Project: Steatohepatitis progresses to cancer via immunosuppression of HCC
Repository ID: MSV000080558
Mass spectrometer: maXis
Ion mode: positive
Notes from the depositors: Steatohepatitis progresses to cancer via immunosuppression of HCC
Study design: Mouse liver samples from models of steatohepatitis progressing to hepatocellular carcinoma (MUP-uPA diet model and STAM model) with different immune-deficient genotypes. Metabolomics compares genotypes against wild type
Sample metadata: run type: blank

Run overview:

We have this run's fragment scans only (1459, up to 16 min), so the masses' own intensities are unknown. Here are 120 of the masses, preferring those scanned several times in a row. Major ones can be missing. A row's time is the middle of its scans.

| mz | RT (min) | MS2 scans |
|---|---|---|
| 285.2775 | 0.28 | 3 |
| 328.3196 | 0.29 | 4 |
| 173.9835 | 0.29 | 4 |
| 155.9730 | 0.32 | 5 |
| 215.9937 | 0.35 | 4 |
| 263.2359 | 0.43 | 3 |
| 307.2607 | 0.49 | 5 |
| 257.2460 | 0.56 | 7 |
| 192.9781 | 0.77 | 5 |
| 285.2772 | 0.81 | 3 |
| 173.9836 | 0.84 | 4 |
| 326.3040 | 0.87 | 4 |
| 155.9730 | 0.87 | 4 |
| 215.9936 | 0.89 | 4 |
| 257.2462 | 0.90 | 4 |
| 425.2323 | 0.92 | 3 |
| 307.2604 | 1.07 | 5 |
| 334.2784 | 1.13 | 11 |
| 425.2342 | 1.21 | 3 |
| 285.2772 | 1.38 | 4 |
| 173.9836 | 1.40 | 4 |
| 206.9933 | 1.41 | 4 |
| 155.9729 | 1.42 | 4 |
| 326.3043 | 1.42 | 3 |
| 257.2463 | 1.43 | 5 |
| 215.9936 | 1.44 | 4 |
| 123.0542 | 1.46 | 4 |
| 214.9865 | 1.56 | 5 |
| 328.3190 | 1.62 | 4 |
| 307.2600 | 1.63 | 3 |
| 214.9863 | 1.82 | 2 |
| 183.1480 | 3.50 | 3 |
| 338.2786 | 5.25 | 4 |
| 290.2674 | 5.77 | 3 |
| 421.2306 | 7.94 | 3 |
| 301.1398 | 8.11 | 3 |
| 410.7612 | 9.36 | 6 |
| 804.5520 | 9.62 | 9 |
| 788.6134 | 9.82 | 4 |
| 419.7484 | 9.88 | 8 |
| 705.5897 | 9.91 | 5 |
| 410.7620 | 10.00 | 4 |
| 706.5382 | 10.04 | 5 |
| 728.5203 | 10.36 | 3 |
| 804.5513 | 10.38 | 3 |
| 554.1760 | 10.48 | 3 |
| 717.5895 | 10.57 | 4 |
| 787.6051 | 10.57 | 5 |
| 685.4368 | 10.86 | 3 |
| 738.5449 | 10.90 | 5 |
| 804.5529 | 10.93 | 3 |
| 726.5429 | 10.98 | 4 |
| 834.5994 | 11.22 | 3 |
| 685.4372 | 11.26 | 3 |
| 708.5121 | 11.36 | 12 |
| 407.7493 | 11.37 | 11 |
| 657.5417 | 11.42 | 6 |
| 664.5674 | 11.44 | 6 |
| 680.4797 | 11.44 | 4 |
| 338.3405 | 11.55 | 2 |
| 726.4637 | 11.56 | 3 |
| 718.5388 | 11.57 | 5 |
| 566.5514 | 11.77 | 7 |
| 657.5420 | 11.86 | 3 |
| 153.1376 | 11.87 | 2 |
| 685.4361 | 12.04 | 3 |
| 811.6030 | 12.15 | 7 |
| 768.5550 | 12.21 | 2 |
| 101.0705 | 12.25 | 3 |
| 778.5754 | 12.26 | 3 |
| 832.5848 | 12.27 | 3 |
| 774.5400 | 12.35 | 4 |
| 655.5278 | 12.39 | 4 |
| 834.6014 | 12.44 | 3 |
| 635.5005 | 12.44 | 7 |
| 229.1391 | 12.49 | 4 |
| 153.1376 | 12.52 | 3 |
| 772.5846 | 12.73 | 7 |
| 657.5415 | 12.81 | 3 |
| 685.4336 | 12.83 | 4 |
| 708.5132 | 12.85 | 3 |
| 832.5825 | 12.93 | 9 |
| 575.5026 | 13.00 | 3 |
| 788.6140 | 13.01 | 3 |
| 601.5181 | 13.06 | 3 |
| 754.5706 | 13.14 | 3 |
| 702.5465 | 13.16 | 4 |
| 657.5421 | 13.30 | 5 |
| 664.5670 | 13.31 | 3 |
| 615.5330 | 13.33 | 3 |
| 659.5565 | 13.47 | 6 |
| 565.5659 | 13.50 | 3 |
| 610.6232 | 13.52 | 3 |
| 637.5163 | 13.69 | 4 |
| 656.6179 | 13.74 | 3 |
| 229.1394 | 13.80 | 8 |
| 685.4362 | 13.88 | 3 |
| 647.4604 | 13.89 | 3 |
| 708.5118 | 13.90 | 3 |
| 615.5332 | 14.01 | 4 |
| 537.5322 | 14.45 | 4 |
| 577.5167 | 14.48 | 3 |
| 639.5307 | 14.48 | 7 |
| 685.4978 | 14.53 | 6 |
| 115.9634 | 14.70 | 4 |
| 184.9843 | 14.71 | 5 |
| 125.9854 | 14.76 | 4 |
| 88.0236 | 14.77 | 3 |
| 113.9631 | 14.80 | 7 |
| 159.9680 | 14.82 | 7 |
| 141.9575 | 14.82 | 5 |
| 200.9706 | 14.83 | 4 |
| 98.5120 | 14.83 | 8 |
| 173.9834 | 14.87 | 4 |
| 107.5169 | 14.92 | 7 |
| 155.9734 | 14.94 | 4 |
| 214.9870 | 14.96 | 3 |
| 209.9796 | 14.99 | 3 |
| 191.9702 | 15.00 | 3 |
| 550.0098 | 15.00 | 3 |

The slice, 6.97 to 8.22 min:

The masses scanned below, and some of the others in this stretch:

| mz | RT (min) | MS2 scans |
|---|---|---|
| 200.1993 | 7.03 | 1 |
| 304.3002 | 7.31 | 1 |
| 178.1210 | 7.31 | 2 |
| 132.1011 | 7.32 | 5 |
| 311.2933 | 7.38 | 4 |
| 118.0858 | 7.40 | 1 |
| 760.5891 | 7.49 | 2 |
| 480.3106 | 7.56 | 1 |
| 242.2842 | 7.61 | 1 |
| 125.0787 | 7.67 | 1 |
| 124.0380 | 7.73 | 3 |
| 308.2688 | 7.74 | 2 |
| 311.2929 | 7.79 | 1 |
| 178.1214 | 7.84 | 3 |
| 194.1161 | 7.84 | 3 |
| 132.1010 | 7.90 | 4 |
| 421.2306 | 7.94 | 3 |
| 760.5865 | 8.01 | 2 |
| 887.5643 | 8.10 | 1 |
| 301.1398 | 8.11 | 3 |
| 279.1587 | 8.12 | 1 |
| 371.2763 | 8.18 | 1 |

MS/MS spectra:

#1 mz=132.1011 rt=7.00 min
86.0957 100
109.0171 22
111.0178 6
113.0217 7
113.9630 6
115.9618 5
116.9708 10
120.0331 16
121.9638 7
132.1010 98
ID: [M+H]+ of C6H13NO2; a weak lead is Leucine, CC(C)CC(N)C(=O)O or something close to it. Estimated probability 0.52. Class: Carboxylic acids and derivatives. This scan alone may not settle the call.
Assigned peaks: 132.1010 precursor | 86.0957 C5H12N+ loss of CH2O2

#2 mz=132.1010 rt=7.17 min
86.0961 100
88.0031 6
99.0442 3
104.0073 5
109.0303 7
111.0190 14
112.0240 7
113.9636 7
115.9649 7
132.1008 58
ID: [M+H]+ of C6H13NO2; a weak lead is Leucine, CC(C)CC(N)C(=O)O or something close to it. Estimated probability 0.52. Class: Carboxylic acids and derivatives. This scan alone may not settle the call.
Assigned peaks: 132.1008 precursor | 86.0961 C5H12N+ loss of CH2O2

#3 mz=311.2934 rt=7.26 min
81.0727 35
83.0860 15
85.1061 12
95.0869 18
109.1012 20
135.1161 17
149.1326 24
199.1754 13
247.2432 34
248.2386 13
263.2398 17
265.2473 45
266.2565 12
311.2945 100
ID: Ion formula C20H39O2+; adduct and structure open.

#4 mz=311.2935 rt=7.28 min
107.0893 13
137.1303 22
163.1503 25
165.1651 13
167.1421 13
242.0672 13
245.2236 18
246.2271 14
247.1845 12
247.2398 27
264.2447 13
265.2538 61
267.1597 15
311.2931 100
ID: C20H39O2+; most likely C20H38O2 as [M+H]+. No structure assigned.

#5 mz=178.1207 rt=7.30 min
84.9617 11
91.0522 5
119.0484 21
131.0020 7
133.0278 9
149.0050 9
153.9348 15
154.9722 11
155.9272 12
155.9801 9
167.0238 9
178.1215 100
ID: Tentative composition C11H16NO+. This scan alone may not settle the call.

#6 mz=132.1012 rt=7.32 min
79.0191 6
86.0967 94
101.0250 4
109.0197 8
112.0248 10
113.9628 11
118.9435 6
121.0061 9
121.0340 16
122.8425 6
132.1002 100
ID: C6H14NO2+; most likely C6H13NO2 as [M+H]+. No structure assigned. This scan alone may not settle the call. Estimated probability 0.91.
Possible structures for C6H13NO2 [M+H]+ (probability): Isoleucine, CCC(C)C(N)C(=O)O 14% | Leucine, CC(C)CC(N)C(=O)O 5% | other 81%
Assigned peaks: 132.1002 precursor | 86.0967 C5H12N+ loss of CH2O2

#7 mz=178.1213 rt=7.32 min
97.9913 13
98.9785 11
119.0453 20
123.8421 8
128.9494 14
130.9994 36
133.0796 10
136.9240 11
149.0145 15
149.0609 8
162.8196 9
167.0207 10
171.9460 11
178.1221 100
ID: Tentative composition C11H16NO+. This scan alone may not settle the call. Much of the strong signal is not assigned to this ion.

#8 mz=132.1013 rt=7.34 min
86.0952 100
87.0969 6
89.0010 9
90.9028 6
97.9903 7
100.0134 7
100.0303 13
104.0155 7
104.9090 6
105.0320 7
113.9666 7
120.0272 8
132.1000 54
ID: Neutral losses: CH2O2 to 86.0952. Low-mass fragments fit 86.0952 C5H12N+. Ranked ion formulas (unconfirmed): C6H14NO2+, score 0.10.

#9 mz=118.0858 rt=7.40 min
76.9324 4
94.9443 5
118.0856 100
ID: Tentative composition C5H12NO2+.

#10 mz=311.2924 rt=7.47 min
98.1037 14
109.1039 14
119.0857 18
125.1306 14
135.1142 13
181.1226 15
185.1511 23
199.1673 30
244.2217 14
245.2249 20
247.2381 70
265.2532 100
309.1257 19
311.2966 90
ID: Tentatively the lipid FA 18:1 ethyl ester (C20H38O2, [M+H]+). Much of the strong signal is not assigned to this ion.

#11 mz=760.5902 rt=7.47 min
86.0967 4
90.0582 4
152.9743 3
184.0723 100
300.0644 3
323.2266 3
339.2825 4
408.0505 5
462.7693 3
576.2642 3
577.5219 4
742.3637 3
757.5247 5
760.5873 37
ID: C42H83NO8P+; most likely C42H82NO8P as [M+H]+. No structure assigned. Estimated probability 0.89. Class: Glycerophospholipids.
Assigned peaks: 760.5873 precursor | 184.0723 C5H15NO4P+ | 86.0967 C5H12N+

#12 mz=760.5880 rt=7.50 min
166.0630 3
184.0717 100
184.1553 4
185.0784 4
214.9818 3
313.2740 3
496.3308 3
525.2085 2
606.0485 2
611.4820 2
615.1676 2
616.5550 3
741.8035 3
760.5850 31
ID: phosphatidylcholine; PC 34:1; C42H82NO8P; [M+H]+.
Assigned peaks: 760.5850 precursor | 184.0717 C5H15NO4P+

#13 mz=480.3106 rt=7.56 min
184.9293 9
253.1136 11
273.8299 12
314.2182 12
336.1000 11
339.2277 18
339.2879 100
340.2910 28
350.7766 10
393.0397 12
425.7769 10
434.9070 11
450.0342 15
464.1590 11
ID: lysophosphatidylethanolamine; LPE 18:1; C23H46NO7P; [M+H]+.
Assigned peaks: 339.2879 C21H39O3+ | 339.2277 C16H36O5P+

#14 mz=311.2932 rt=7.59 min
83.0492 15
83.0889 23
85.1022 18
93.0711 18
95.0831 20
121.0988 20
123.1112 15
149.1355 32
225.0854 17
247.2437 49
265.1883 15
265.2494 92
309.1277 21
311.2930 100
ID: Tentative composition C20H39O2+. Much of the strong signal is not assigned to this ion.

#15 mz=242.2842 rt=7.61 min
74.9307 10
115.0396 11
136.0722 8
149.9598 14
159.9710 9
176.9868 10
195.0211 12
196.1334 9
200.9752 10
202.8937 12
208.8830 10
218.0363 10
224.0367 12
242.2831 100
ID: Tentative composition C16H36N+.

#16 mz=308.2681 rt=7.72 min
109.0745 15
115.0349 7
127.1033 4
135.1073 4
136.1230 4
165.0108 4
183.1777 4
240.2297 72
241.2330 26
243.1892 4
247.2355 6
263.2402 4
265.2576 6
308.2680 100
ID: C18H34N3O+; most likely C18H33N3O as [M+H]+. No structure assigned. This scan alone may not settle the call. Estimated probability 0.83.
Possible structures for C18H33N3O [M+H]+ (probability): CCCCCCCCCCCC(=O)NCCCn1cccn1 (in silico) 12% | N-(3-imidazol-1-ylpropyl)dodecanamide, CCCCCCCCCCCC(=O)NCCCn1ccnc1 3% | other 85%
Assigned peaks: 308.2680 precursor | 240.2297 C15H30NO+ loss of C3H4N2 | 109.0745 C6H9N2+

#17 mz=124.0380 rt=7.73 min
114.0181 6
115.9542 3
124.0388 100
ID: Ion formula C6H6NO2+; adduct and structure open. This scan alone may not settle the call.

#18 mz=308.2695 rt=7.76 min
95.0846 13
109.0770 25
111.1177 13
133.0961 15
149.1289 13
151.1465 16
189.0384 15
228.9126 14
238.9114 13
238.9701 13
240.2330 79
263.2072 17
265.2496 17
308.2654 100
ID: Low-mass fragments fit 111.1177 C8H15+, 109.0770 C6H9N2+. Ranked ion formulas (unconfirmed): C18H34N3O+, score 0.09.

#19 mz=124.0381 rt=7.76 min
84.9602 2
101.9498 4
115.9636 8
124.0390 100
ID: Tentative composition C6H6NO2+. This scan alone may not settle the call.

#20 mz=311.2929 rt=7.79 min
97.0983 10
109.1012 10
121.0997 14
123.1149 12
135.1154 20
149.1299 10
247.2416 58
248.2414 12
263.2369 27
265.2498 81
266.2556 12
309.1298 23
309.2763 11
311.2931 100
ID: C20H39O2+; most likely C20H38O2 as [M+H]+. No structure assigned. Estimated probability 0.93. Class: Fatty Acyls.
Assigned peaks: 311.2931 precursor | 265.2498 C18H33O+ loss of C2H6O | 263.2369 C18H31O+ | 247.2416 C18H31+ | 135.1154 C10H15+ | 121.0997 C9H13+ | 109.1012 C8H13+

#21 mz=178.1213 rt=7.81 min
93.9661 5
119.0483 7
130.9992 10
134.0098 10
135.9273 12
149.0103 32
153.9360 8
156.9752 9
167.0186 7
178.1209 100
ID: Ion formula C11H16NO+; adduct and structure open. This scan alone may not settle the call.

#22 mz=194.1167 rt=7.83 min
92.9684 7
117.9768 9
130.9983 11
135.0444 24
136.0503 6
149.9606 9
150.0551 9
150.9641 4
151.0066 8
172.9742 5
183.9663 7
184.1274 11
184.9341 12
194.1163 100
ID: Tentative composition C11H16NO2+. This scan alone may not settle the call.

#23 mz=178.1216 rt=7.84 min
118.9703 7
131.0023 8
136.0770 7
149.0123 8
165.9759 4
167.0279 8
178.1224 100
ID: Ion formula C11H16NO+; adduct and structure open. This scan alone may not settle the call.

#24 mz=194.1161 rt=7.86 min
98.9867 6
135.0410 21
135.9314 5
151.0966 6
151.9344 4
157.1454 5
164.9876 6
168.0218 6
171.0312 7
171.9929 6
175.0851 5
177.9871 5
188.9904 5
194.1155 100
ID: Tentative composition C11H16NO2+. This scan alone may not settle the call.

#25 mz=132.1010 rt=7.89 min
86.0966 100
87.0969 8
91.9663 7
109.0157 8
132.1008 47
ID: [M+H]+ of C6H13NO2; a weak lead is Leucine, CC(C)CC(N)C(=O)O or something close to it. Estimated probability 0.65. Class: Carboxylic acids and derivatives.
Assigned peaks: 132.1008 precursor | 86.0966 C5H12N+ loss of CH2O2

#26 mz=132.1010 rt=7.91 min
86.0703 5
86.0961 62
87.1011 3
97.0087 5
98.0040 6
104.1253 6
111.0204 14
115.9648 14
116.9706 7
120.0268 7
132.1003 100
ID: C6H14NO2+; most likely C6H13NO2 as [M+H]+. No structure assigned. Estimated probability 0.93. Class: Carboxylic acids and derivatives. This scan alone may not settle the call.
Possible structures for C6H13NO2 [M+H]+ (probability): Leucine, CC(C)CC(N)C(=O)O 47% | Isoleucine, CCC(C)C(N)C(=O)O 6% | other 47%
Assigned peaks: 132.1003 precursor | 86.0961 C5H12N+ loss of CH2O2

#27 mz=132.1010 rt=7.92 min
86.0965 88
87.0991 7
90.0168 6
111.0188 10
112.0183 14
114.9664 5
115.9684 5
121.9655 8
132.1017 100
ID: [M+H]+ of C6H13NO2; a weak lead is Leucine, CC(C)CC(N)C(=O)O or something close to it. Estimated probability 0.67. Class: Carboxylic acids and derivatives. This scan alone may not settle the call.
Assigned peaks: 132.1017 precursor | 86.0965 C5H12N+ loss of CH2O2

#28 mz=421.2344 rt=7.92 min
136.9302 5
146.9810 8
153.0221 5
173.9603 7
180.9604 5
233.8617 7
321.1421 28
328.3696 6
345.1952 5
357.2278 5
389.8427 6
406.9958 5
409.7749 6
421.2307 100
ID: Tentatively Tri(butoxyethyl)phosphate, CCCCOCCOP(=O)(OCCOCCCC)OCCOCCCC (C18H39O7P, [M+Na]+).

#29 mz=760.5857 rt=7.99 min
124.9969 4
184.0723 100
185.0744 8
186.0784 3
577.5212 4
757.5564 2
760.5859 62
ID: PC 34:1, C42H82NO8P, [M+H]+; phosphatidylcholine by its class-specific fragments. Sum composition; the individual chains are not resolved.
Assigned peaks: 760.5859 precursor | 184.0723 C5H15NO4P+

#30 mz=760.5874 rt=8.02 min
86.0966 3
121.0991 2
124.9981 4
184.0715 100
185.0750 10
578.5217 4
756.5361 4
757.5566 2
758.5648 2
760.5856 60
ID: phosphatidylcholine; PC 34:1; C42H82NO8P; [M+H]+.
Assigned peaks: 760.5856 precursor | 184.0715 C5H15NO4P+

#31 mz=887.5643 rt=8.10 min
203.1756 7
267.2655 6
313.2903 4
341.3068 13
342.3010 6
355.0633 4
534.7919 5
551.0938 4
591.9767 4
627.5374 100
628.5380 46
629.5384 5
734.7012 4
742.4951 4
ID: Likely the lipid PI 38:4 (C47H83O13P, [M+H]+). Estimated probability 0.80.
Assigned peaks: 627.5374 C41H71O4+ | 341.3068 C21H41O3+ | 313.2903 C23H37+ | 267.2655 C18H35O+

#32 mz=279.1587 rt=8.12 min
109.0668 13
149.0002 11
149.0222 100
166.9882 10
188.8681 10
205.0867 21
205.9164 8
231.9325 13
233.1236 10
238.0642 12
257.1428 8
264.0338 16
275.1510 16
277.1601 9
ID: [M+H]+ of C16H22O4; probably Dibutyl phthalate, CCCCOC(=O)c1ccccc1C(=O)OCCCC or a near isomer. Estimated probability 0.79. Class: Benzene and substituted derivatives.
Possible structures for C16H22O4 [M+H]+ (probability): Dibutyl phthalate, CCCCOC(=O)c1ccccc1C(=O)OCCCC 34% | Butyl isobutyl phthalate, CCCCOC(=O)c1ccccc1C(=O)OCC(C)C 9% | Diisobutyl phthalate, CC(C)COC(=O)c1ccccc1C(=O)OCC(C)C 4% | other 53%
Assigned peaks: 205.0867 C12H13O3+ loss of C4H10O | 149.0222 C8H5O3+

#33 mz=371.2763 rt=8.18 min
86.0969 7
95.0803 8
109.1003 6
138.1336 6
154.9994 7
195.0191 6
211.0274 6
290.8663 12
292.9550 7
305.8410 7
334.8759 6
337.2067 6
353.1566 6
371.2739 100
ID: Low-mass fragments fit 86.0969 C5H12N+.

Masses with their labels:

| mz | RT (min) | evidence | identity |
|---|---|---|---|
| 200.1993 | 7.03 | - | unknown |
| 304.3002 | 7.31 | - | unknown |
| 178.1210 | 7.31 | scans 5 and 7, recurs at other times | tentatively C11H16NO+ (perhaps background, or a peak's tail) |
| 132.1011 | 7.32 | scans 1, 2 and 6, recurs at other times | tentatively Leucine or an isomer, C6H13NO2 [M+H]+ (perhaps background, or a peak's tail) |
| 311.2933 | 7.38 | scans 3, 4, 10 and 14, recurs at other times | tentatively FA 18:1 ethyl ester, C20H38O2 [M+H]+ (the spectrum may be mixed) (perhaps background, or a peak's tail) |
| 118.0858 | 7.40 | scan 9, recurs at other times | tentatively C5H12NO2+ (perhaps background, or a peak's tail) |
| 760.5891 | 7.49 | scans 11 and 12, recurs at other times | PC 34:1, C42H82NO8P [M+H]+ (perhaps background, or a peak's tail) |
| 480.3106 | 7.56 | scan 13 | LPE 18:1, C23H46NO7P [M+H]+ |
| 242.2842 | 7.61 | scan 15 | tentatively C16H36N+ |
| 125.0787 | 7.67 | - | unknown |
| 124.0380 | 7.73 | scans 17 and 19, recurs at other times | probably C6H6NO2+ (perhaps background, or a peak's tail) |
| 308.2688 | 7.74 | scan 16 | probably C18H33N3O [M+H]+ |
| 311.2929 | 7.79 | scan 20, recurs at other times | probably C20H38O2 [M+H]+ (perhaps background, or a peak's tail) |
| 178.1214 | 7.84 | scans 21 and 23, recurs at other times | probably C11H16NO+ (perhaps background, or a peak's tail) |
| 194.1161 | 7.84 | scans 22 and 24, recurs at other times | tentatively C11H16NO2+ (perhaps background, or a peak's tail) |
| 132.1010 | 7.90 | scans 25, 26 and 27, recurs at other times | tentatively Leucine or an isomer, C6H13NO2 [M+H]+ (perhaps background, or a peak's tail) |
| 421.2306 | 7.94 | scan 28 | tentatively Tri(butoxyethyl)phosphate, C18H39O7P [M+Na]+, usually a lab contaminant |
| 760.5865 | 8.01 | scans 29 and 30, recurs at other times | PC 34:1, C42H82NO8P [M+H]+ (perhaps background, or a peak's tail) |
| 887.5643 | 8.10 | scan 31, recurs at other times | likely PI 38:4, C47H83O13P [M+H]+ (perhaps background, or a peak's tail) |
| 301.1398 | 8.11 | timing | probably [M+Na]+ of the molecule that gives 279.1587 (likely Dibutyl phthalate or an isomer), usually a lab contaminant |
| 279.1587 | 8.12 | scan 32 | likely Dibutyl phthalate or an isomer, C16H22O4 [M+H]+, usually a lab contaminant |
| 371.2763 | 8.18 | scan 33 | unknown |

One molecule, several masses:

- At 8.12 min, 2 masses probably come from one molecule, likely Dibutyl phthalate or an isomer (C16H22O4), usually a lab contaminant: 279.1587 [M+H]+ and 301.1398 [M+Na]+.